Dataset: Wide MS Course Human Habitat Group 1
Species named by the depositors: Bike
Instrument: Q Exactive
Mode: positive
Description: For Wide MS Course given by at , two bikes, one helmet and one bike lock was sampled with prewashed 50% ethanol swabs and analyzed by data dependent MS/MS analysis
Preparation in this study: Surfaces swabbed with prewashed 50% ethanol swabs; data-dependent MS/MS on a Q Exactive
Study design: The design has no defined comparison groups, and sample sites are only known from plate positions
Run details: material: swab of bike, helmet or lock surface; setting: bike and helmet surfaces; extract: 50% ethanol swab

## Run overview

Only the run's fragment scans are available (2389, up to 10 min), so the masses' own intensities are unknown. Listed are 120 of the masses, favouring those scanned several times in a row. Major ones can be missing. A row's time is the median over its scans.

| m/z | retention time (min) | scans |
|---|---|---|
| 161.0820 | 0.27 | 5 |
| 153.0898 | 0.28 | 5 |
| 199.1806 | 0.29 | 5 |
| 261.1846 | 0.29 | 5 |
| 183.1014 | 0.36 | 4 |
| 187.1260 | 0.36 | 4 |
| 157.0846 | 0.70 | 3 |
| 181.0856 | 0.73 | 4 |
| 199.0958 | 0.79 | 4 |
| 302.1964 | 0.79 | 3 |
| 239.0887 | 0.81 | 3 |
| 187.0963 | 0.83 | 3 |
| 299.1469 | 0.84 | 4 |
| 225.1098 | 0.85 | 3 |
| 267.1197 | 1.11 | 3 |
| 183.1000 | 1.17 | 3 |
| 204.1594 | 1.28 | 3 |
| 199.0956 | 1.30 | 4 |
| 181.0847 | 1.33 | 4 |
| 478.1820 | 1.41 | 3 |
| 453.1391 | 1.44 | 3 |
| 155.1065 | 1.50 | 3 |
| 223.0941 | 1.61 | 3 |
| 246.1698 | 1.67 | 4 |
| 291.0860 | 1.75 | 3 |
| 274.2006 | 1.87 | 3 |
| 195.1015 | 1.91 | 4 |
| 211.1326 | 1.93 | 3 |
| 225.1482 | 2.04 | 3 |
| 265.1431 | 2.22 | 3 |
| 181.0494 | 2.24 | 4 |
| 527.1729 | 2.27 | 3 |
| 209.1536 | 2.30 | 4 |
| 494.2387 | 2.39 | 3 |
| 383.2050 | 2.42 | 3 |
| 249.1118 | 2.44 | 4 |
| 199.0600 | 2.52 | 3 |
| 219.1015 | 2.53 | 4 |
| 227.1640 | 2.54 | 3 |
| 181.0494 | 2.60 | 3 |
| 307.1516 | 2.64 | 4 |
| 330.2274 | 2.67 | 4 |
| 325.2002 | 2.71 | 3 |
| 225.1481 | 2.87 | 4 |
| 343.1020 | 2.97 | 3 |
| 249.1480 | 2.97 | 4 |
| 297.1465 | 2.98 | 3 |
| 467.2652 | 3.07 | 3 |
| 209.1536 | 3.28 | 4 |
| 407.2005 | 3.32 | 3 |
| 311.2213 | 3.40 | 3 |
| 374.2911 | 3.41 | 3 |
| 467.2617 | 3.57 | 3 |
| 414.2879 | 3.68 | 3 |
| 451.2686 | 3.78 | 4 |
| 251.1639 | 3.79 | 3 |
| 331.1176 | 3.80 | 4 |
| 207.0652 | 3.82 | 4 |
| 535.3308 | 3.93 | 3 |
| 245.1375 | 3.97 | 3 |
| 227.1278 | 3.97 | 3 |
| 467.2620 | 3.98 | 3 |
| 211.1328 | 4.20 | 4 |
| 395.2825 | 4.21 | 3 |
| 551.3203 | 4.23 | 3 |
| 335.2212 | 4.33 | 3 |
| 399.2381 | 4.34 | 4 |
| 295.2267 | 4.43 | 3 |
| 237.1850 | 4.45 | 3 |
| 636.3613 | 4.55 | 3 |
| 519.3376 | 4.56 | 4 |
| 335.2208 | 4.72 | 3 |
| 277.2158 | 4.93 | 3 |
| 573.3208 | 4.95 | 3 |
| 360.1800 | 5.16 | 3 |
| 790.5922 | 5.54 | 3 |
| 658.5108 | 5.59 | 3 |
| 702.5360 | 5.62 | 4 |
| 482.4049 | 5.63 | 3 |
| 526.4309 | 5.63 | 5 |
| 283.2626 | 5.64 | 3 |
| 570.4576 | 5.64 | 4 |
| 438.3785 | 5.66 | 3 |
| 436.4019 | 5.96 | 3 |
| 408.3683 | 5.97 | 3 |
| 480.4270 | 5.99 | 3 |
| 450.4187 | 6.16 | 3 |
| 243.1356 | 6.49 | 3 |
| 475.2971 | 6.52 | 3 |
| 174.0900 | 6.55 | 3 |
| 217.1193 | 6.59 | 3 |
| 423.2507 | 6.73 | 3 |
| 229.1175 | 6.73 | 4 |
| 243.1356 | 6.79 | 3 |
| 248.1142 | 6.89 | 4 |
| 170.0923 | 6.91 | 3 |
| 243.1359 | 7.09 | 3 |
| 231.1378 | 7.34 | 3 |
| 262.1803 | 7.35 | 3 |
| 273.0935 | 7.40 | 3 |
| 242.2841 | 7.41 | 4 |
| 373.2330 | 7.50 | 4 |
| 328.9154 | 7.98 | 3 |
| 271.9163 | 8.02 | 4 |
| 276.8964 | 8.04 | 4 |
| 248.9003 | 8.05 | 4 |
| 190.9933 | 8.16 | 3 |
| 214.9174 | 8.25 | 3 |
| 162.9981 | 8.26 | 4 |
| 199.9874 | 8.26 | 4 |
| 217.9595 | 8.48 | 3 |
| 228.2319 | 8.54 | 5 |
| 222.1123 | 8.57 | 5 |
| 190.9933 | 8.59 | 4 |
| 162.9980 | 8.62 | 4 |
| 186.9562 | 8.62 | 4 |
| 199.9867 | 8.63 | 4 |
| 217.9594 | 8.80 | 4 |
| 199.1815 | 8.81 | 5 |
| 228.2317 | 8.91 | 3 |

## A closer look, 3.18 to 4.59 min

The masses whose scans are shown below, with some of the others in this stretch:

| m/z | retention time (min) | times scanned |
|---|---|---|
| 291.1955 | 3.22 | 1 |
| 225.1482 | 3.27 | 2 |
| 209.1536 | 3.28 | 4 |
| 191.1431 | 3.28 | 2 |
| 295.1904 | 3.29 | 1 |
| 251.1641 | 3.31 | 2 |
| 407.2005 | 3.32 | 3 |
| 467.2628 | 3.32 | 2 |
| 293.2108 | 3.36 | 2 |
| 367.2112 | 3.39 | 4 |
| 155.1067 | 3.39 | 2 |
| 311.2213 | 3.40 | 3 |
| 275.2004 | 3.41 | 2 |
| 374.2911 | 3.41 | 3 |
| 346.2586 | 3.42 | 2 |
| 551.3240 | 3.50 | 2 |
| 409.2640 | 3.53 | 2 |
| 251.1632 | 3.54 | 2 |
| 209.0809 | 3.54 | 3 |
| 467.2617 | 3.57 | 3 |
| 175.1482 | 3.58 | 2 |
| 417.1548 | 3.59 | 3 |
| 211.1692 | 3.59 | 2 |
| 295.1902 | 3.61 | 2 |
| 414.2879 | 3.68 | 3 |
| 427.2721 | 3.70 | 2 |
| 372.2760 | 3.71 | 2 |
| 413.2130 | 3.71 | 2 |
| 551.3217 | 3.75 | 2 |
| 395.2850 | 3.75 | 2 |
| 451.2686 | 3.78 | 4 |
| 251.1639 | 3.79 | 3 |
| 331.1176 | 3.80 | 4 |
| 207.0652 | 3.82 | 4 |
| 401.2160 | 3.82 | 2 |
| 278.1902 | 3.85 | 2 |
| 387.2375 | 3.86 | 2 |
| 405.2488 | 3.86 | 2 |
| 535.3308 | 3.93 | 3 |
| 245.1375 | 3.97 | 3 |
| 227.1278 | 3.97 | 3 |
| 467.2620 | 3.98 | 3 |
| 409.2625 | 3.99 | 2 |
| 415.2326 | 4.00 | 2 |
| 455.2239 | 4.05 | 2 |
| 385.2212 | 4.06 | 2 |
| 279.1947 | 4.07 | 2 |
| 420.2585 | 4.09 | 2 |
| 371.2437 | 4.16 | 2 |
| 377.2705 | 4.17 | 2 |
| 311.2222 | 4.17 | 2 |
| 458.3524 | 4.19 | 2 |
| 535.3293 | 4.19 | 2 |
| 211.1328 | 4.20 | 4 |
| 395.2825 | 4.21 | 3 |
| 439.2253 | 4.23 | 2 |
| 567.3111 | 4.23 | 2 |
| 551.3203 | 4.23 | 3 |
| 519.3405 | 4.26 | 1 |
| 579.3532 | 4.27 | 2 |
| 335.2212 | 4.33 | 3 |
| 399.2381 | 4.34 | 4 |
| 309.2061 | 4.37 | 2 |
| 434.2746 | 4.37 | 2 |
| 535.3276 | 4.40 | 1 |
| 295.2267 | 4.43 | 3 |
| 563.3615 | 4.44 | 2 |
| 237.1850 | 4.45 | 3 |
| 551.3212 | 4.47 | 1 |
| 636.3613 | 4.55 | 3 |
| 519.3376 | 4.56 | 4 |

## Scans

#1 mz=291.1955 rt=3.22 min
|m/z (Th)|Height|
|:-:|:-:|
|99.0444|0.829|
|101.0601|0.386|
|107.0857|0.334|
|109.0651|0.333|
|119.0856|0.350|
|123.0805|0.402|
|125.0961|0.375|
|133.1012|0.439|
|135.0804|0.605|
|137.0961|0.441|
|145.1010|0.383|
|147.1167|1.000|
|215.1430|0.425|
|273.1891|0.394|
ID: C18H27O3+; most likely C18H26O3 as [M+H]+. No structure assigned.
Peak assignments:
  99.0444 C5H7O2+
  101.0601 C5H9O2+
  107.0857 C8H11+
  109.0651 C7H9O+
  119.0856 C9H11+
  133.1012 C10H13+
  137.0961 C9H13O+
  145.1010 C11H13+
  147.1167 C11H15+
  215.1430 C15H19O+

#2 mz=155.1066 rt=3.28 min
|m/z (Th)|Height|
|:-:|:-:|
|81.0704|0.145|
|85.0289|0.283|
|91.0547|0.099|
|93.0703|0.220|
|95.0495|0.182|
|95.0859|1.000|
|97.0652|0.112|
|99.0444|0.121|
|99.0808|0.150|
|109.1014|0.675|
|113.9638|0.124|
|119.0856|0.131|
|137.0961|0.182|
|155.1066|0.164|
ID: The ion is C9H15O2+.
Peak assignments:
  81.0704 C6H9+
  85.0289 C4H5O2+
  91.0547 C7H7+
  93.0703 C7H9+
  95.0495 C6H7O+
  95.0859 C7H11+
  97.0652 C6H9O+
  99.0444 C5H7O2+
  99.0808 C6H11O+
  109.1014 C8H13+
  119.0856 C9H11+
  137.0961 C9H13O+
  155.1066 C9H15O2+ (precursor)

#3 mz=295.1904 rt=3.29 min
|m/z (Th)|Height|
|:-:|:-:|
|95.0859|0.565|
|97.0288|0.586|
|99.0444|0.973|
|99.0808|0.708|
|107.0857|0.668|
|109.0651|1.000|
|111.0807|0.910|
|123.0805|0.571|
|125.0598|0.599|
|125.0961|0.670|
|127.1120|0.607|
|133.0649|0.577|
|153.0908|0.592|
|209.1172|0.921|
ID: C17H27O4+; most likely C17H26O4 as [M+H]+. No structure assigned.
Peak assignments:
  95.0859 C7H11+
  97.0288 C5H5O2+
  99.0444 C5H7O2+
  99.0808 C6H11O+
  107.0857 C8H11+
  109.0651 C7H9O+
  111.0807 C7H11O+
  125.0598 C7H9O2+
  127.1120 C8H15O+
  133.0649 C9H9O+
  153.0908 C9H13O2+
  209.1172 C12H17O3+

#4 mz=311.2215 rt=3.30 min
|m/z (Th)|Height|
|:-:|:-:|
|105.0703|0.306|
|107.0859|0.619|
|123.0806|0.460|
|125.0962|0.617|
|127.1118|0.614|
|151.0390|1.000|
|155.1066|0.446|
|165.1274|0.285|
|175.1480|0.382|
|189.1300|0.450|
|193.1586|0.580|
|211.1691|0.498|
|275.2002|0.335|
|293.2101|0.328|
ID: The ion is C18H31O4+.
Peak assignments:
  105.0703 C8H9+
  107.0859 C8H11+
  127.1118 C8H15O+
  151.0390 C8H7O3+
  155.1066 C9H15O2+
  165.1274 C11H17O+
  175.1480 C13H19+
  193.1586 C13H21O+
  211.1691 C13H23O2+
  275.2002 C18H27O2+
  293.2101 C18H29O3+

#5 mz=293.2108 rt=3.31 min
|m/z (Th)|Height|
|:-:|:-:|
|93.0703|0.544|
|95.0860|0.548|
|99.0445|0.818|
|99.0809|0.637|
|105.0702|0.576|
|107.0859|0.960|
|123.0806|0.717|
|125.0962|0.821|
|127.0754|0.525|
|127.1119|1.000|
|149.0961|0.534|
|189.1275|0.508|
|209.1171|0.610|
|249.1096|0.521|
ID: The ion is C18H29O3+.
Peak assignments:
  93.0703 C7H9+
  95.0860 C7H11+
  99.0445 C5H7O2+
  99.0809 C6H11O+
  105.0702 C8H9+
  107.0859 C8H11+
  127.0754 C7H11O2+
  127.1119 C8H15O+
  149.0961 C10H13O+
  189.1275 C13H17O+
  209.1171 C12H17O3+

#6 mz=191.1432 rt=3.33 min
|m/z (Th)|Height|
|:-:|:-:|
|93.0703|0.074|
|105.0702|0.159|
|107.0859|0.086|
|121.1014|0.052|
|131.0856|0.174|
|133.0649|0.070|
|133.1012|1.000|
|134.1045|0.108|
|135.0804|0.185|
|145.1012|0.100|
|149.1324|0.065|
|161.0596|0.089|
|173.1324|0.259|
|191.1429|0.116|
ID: The ion is C13H19O+.
Peak assignments:
  93.0703 C7H9+
  105.0702 C8H9+
  107.0859 C8H11+
  131.0856 C10H11+
  133.0649 C9H9O+
  133.1012 C10H13+
  145.1012 C11H13+
  149.1324 C11H17+
  173.1324 C13H17+
  191.1429 C13H19O+ (precursor)

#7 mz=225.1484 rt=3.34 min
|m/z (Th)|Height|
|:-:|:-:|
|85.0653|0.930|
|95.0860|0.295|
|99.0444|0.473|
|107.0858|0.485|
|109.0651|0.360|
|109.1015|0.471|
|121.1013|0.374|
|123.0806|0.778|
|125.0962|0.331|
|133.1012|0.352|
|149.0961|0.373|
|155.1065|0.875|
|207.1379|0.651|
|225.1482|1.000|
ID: The ion is C13H21O3+.
Peak assignments:
  85.0653 C5H9O+
  95.0860 C7H11+
  99.0444 C5H7O2+
  107.0858 C8H11+
  109.0651 C7H9O+
  109.1015 C8H13+
  133.1012 C10H13+
  149.0961 C10H13O+
  155.1065 C9H15O2+
  207.1379 C13H19O2+
  225.1482 C13H21O3+ (precursor)

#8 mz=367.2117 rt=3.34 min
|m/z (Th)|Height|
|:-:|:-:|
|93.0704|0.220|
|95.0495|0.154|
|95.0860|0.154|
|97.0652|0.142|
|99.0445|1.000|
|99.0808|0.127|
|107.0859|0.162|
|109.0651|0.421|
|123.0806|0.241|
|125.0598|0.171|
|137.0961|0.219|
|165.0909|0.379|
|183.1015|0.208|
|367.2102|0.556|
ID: Tentative composition C20H31O6+.
Peak assignments:
  93.0704 C7H9+
  95.0495 C6H7O+
  95.0860 C7H11+
  97.0652 C6H9O+
  99.0445 C5H7O2+
  99.0808 C6H11O+
  107.0859 C8H11+
  109.0651 C7H9O+
  125.0598 C7H9O2+
  137.0961 C9H13O+
  165.0909 C10H13O2+
  183.1015 C10H15O3+
  367.2102 C20H31O6+ (precursor)

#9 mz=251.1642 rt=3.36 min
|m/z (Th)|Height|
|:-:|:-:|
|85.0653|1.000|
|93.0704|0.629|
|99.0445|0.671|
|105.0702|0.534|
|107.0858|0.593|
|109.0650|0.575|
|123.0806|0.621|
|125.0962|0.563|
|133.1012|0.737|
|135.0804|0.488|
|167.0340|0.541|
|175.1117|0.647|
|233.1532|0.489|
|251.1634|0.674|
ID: The ion is C15H23O3+.
Peak assignments:
  85.0653 C5H9O+
  93.0704 C7H9+
  99.0445 C5H7O2+
  105.0702 C8H9+
  107.0858 C8H11+
  109.0650 C7H9O+
  133.1012 C10H13+
  175.1117 C12H15O+
  233.1532 C15H21O2+
  251.1634 C15H23O3+ (precursor)

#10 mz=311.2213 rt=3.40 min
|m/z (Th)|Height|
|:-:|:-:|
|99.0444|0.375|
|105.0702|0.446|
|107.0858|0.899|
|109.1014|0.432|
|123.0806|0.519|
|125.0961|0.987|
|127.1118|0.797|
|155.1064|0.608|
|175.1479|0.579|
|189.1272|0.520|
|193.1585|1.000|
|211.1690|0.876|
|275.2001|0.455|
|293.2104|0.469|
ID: The ion is C18H31O4+.
Peak assignments:
  99.0444 C5H7O2+
  105.0702 C8H9+
  107.0858 C8H11+
  109.1014 C8H13+
  127.1118 C8H15O+
  155.1064 C9H15O2+
  175.1479 C13H19+
  193.1585 C13H21O+
  211.1690 C13H23O2+
  275.2001 C18H27O2+
  293.2104 C18H29O3+

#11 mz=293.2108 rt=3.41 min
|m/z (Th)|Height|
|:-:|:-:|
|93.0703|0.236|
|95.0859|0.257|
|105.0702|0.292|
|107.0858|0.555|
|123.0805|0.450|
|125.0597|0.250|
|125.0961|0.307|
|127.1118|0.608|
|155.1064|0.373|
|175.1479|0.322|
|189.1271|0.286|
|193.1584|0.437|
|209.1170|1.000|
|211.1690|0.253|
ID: The ion is C18H29O3+.
Peak assignments:
  93.0703 C7H9+
  95.0859 C7H11+
  105.0702 C8H9+
  107.0858 C8H11+
  125.0597 C7H9O2+
  127.1118 C8H15O+
  155.1064 C9H15O2+
  175.1479 C13H19+
  189.1271 C13H17O+
  193.1584 C13H21O+
  209.1170 C12H17O3+
  211.1690 C13H23O2+

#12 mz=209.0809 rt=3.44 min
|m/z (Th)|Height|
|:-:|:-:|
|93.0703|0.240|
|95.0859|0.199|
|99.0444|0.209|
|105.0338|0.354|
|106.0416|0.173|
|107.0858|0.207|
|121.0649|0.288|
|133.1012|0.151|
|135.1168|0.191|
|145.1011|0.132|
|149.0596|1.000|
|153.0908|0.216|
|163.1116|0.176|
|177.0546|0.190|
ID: The ion is C11H13O4+.
Peak assignments:
  93.0703 C7H9+
  95.0859 C7H11+
  99.0444 C5H7O2+
  105.0338 C7H5O+
  106.0416 C7H6O+•
  107.0858 C8H11+
  121.0649 C8H9O+
  149.0596 C9H9O2+
  153.0908 C9H13O2+
  177.0546 C10H9O3+

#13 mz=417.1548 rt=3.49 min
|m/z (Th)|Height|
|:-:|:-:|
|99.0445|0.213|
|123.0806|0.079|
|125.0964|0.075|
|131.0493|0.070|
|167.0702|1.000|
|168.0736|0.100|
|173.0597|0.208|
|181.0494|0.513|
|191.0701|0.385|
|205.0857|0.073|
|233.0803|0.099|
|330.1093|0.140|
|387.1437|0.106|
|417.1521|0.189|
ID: The ion is C22H25O8+.
Peak assignments:
  99.0445 C5H7O2+
  131.0493 C9H7O+
  167.0702 C9H11O3+
  173.0597 C11H9O2+
  181.0494 C9H9O4+
  191.0701 C11H11O3+
  205.0857 C12H13O3+
  233.0803 C13H13O4+
  330.1093 C18H18O6+•
  387.1437 C21H23O7+
  417.1521 C22H25O8+ (precursor)

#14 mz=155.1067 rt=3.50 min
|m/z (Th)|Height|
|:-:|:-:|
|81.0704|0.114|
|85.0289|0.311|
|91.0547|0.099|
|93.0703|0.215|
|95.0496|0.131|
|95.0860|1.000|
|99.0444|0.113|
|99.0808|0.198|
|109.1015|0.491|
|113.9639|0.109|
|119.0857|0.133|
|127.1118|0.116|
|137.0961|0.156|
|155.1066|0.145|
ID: The ion is C9H15O2+.
Peak assignments:
  81.0704 C6H9+
  85.0289 C4H5O2+
  91.0547 C7H7+
  93.0703 C7H9+
  95.0496 C6H7O+
  95.0860 C7H11+
  99.0444 C5H7O2+
  99.0808 C6H11O+
  109.1015 C8H13+
  119.0857 C9H11+
  127.1118 C8H15O+
  137.0961 C9H13O+
  155.1066 C9H15O2+ (precursor)

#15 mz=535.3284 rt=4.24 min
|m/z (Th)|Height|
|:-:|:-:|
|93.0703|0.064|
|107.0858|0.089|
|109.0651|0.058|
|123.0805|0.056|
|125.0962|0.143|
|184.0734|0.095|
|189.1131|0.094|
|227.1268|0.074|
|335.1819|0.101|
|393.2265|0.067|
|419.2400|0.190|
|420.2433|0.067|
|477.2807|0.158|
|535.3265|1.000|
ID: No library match. Formula: undetermined. Small ions: 109.0651 C7H9O+, 107.0858 C8H11+, 93.0703 C7H9+.

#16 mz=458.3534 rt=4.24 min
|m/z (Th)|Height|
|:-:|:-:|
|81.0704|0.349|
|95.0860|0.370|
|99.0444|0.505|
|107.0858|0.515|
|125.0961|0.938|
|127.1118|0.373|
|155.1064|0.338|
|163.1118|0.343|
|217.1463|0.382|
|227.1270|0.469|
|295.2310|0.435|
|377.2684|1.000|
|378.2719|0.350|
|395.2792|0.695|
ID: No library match. Formula: undetermined. Small ions: 163.1118 C11H15O+, 127.1118 C8H15O+, 107.0858 C8H11+, 99.0444 C5H7O2+, 95.0860 C7H11+, 81.0704 C6H9+.

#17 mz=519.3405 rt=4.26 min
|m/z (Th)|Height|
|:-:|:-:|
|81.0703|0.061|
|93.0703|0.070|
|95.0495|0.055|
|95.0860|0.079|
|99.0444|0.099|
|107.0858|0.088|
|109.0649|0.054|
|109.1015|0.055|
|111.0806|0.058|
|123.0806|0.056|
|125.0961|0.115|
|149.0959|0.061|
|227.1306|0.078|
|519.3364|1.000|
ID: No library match. Candidate ion formulas, none certain: C29H47N2O6+, score 0.32. Small ions: 149.0959 C10H13O+, 111.0806 C7H11O+, 109.1015 C8H13+, 109.0649 C7H9O+, 107.0858 C8H11+, 99.0444 C5H7O2+, 95.0860 C7H11+, 95.0495 C6H7O+, 93.0703 C7H9+, 81.0703 C6H9+.

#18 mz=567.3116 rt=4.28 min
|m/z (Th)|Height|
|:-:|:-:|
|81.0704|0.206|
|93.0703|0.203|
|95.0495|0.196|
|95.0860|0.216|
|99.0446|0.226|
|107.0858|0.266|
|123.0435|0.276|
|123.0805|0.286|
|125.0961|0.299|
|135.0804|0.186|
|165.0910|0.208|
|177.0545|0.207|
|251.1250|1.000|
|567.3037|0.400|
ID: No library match. Formula: undetermined. Small ions: 107.0858 C8H11+, 99.0446 C5H7O2+, 95.0860 C7H11+, 95.0495 C6H7O+, 93.0703 C7H9+, 81.0704 C6H9+.

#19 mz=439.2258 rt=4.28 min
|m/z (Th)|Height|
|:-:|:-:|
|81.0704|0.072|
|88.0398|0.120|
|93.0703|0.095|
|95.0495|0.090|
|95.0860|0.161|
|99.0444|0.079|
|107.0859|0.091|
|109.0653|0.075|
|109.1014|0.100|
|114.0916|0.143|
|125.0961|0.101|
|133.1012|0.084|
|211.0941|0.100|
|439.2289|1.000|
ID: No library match. Formula: undetermined. Small ions: 133.1012 C10H13+, 114.0916 C6H12NO+, 109.1014 C8H13+, 109.0653 C7H9O+, 107.0859 C8H11+, 99.0444 C5H7O2+, 95.0860 C7H11+, 95.0495 C6H7O+, 93.0703 C7H9+, 88.0398 C3H6NO2+, 81.0704 C6H9+.

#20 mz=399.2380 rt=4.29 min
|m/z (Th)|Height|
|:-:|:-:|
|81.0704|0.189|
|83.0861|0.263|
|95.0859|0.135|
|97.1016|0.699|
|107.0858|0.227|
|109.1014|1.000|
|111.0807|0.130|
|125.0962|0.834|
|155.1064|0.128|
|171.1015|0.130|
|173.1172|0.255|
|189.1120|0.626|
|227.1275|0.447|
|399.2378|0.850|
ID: C21H35O7+; most likely C21H34O7 as [M+H]+. No structure assigned.
Peak assignments:
  81.0704 C6H9+
  83.0861 C6H11+
  95.0859 C7H11+
  97.1016 C7H13+
  107.0858 C8H11+
  109.1014 C8H13+
  111.0807 C7H11O+
  155.1064 C9H15O2+
  171.1015 C9H15O3+
  173.1172 C9H17O3+
  189.1120 C9H17O4+
  227.1275 C12H19O4+
  399.2378 C21H35O7+ (precursor)

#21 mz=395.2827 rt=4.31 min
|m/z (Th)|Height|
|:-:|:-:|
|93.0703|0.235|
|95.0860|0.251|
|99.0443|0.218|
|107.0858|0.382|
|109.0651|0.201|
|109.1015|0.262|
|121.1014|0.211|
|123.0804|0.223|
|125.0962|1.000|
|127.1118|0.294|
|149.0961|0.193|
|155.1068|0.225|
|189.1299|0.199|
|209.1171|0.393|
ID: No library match. Candidate ion formulas, none certain: C20H43O5S+, score 0.66. Top candidate: [M+H]+ of C20H42O5S. Under C20H43O5S+: fragments: 189.1299 C10H21OS+, 155.1068 C9H15O2+, 149.0961 C10H13O+, 127.1118 C8H15O+, 109.1015 C8H13+, 109.0651 C7H9O+, 107.0858 C8H11+, 99.0443 C5H7O2+, 95.0860 C7H11+, 93.0703 C7H9+.

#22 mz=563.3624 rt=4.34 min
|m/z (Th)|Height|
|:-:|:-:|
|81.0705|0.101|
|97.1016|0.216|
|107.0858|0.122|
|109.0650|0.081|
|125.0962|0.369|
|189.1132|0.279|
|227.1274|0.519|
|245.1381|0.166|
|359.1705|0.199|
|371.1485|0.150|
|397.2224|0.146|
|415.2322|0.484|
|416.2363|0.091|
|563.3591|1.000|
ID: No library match. Formula: undetermined. Small ions: 109.0650 C7H9O+, 107.0858 C8H11+, 97.1016 C7H13+, 81.0705 C6H9+.

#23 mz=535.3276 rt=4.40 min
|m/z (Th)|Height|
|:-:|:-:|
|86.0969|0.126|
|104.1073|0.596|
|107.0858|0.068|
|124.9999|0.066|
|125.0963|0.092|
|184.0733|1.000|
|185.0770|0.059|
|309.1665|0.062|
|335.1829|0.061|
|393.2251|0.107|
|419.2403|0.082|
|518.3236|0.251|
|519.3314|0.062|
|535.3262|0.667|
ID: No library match. Formula: undetermined. Small ions: 107.0858 C8H11+, 104.1073 C5H14NO+, 86.0969 C5H12N+. Commonly read as 104.1073 (choline), though other structures fit.

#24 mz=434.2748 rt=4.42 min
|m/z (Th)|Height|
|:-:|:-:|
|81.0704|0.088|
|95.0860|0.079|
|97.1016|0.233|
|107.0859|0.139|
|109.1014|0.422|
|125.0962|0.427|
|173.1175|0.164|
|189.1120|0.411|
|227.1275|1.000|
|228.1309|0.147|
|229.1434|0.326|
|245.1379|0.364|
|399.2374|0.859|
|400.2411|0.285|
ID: C21H40NO8+; most likely C21H36O8 as [M+NH4]+. No structure assigned.
Peak assignments:
  81.0704 C6H9+
  95.0860 C7H11+
  97.1016 C7H13+
  107.0859 C8H11+
  109.1014 C8H13+
  173.1175 C9H17O3+
  189.1120 C9H17O4+
  227.1275 C12H19O4+
  229.1434 C12H21O4+
  245.1379 C12H21O5+
  399.2374 C21H35O7+

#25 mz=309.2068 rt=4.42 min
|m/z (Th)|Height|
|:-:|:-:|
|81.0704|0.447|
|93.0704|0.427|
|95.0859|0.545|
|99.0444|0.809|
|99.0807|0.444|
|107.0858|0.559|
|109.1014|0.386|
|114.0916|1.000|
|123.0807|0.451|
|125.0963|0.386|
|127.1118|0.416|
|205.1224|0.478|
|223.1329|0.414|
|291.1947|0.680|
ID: The ion is C18H29O4+.
Peak assignments:
  81.0704 C6H9+
  93.0704 C7H9+
  95.0859 C7H11+
  99.0444 C5H7O2+
  99.0807 C6H11O+
  107.0858 C8H11+
  109.1014 C8H13+
  127.1118 C8H15O+
  205.1224 C13H17O2+
  223.1329 C13H19O3+
  291.1947 C18H27O3+

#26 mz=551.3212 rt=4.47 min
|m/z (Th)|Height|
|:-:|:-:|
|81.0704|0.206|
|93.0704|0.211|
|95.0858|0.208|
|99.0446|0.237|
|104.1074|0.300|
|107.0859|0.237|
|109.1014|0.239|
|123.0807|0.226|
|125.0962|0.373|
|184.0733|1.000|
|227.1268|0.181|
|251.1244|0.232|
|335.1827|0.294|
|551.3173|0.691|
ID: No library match. Formula: undetermined. Small ions: 109.1014 C8H13+, 107.0859 C8H11+, 104.1074 C5H14NO+, 99.0446 C5H7O2+, 95.0858 C7H11+, 93.0704 C7H9+, 81.0704 C6H9+. Commonly read as 104.1074 (choline), though other structures fit.

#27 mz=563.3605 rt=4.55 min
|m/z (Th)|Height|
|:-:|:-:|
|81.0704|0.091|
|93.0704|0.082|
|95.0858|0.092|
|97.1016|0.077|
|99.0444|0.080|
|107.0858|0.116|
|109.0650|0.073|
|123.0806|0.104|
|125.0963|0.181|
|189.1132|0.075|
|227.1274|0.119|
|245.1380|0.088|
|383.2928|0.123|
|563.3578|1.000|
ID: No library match. Formula: undetermined. Small ions: 109.0650 C7H9O+, 107.0858 C8H11+, 99.0444 C5H7O2+, 97.1016 C7H13+, 95.0858 C7H11+, 93.0704 C7H9+, 81.0704 C6H9+.

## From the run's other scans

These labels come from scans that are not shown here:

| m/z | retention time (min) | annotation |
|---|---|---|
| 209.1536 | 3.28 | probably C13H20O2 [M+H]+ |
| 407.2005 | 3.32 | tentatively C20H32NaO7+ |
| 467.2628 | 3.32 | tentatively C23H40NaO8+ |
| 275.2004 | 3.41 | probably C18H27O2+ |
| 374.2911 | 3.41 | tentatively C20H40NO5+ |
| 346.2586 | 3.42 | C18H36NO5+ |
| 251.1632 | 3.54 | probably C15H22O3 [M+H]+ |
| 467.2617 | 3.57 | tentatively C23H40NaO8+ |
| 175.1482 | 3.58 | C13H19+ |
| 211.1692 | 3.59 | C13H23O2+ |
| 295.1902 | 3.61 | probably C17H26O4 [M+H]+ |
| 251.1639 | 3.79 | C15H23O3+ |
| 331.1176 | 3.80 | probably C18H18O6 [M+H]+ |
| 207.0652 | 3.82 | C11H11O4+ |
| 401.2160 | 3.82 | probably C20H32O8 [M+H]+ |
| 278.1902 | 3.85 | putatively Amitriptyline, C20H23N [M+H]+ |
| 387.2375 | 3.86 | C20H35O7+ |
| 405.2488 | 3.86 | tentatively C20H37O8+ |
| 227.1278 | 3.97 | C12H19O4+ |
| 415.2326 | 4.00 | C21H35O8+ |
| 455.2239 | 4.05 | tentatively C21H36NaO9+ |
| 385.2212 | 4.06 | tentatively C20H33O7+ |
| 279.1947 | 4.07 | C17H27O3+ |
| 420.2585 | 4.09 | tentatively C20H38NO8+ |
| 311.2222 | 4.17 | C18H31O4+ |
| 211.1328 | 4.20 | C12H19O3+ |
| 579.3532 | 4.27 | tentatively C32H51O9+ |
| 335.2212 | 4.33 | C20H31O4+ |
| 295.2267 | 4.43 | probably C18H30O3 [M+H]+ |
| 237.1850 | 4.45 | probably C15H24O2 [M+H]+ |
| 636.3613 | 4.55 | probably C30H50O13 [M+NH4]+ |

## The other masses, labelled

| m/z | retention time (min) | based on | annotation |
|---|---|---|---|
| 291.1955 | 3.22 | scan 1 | probably C18H26O3 [M+H]+ |
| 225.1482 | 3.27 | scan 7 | C13H21O3+ |
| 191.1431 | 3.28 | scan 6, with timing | probably [M+H-H2O]+ of the molecule that gives 209.1536 (C13H20O2) |
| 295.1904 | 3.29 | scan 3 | probably C17H26O4 [M+H]+ |
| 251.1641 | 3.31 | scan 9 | C15H23O3+ |
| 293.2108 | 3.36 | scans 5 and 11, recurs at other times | C18H29O3+ (perhaps background, or a peak's tail) |
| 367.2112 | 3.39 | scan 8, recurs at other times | tentatively C20H31O6+ (perhaps background, or a peak's tail) |
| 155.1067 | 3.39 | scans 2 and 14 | C9H15O2+ |
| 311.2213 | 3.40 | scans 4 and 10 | C18H31O4+ |
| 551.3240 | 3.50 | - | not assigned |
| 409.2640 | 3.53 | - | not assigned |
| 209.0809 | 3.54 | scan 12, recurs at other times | C11H13O4+ (perhaps background, or a peak's tail) |
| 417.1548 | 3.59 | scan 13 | C22H25O8+ |
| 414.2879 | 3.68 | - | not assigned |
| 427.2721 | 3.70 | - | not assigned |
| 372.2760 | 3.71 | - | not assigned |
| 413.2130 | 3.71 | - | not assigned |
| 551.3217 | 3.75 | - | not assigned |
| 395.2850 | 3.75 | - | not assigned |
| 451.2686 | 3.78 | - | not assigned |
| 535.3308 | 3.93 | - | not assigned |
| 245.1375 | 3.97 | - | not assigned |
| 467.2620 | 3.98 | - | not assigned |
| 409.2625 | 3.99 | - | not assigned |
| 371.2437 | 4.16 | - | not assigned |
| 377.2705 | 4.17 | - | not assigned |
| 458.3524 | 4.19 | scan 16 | not assigned |
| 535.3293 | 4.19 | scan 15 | not assigned |
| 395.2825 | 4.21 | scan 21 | not assigned |
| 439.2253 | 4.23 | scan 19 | not assigned |
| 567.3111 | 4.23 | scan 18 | not assigned |
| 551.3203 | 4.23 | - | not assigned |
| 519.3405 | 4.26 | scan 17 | not assigned |
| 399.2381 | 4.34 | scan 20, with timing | probably [M+H-H2O]+ of the molecule that gives 434.2746 (C21H36O8) |
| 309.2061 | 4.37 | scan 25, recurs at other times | C18H29O4+ (perhaps background, or a peak's tail) |
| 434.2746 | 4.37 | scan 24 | probably C21H36O8 [M+NH4]+ |
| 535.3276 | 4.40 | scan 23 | not assigned |
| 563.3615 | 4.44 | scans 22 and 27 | not assigned |
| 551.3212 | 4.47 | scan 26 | not assigned |
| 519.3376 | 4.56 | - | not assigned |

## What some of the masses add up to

- At 3.28 min, 2 masses probably come from one molecule, C13H20O2: 209.1536 [M+H]+ and 191.1431 [M+H-H2O]+.
- At 4.37 min, 2 masses probably come from one molecule, C21H36O8: 434.2746 [M+NH4]+ and 399.2381 [M+H-H2O]+.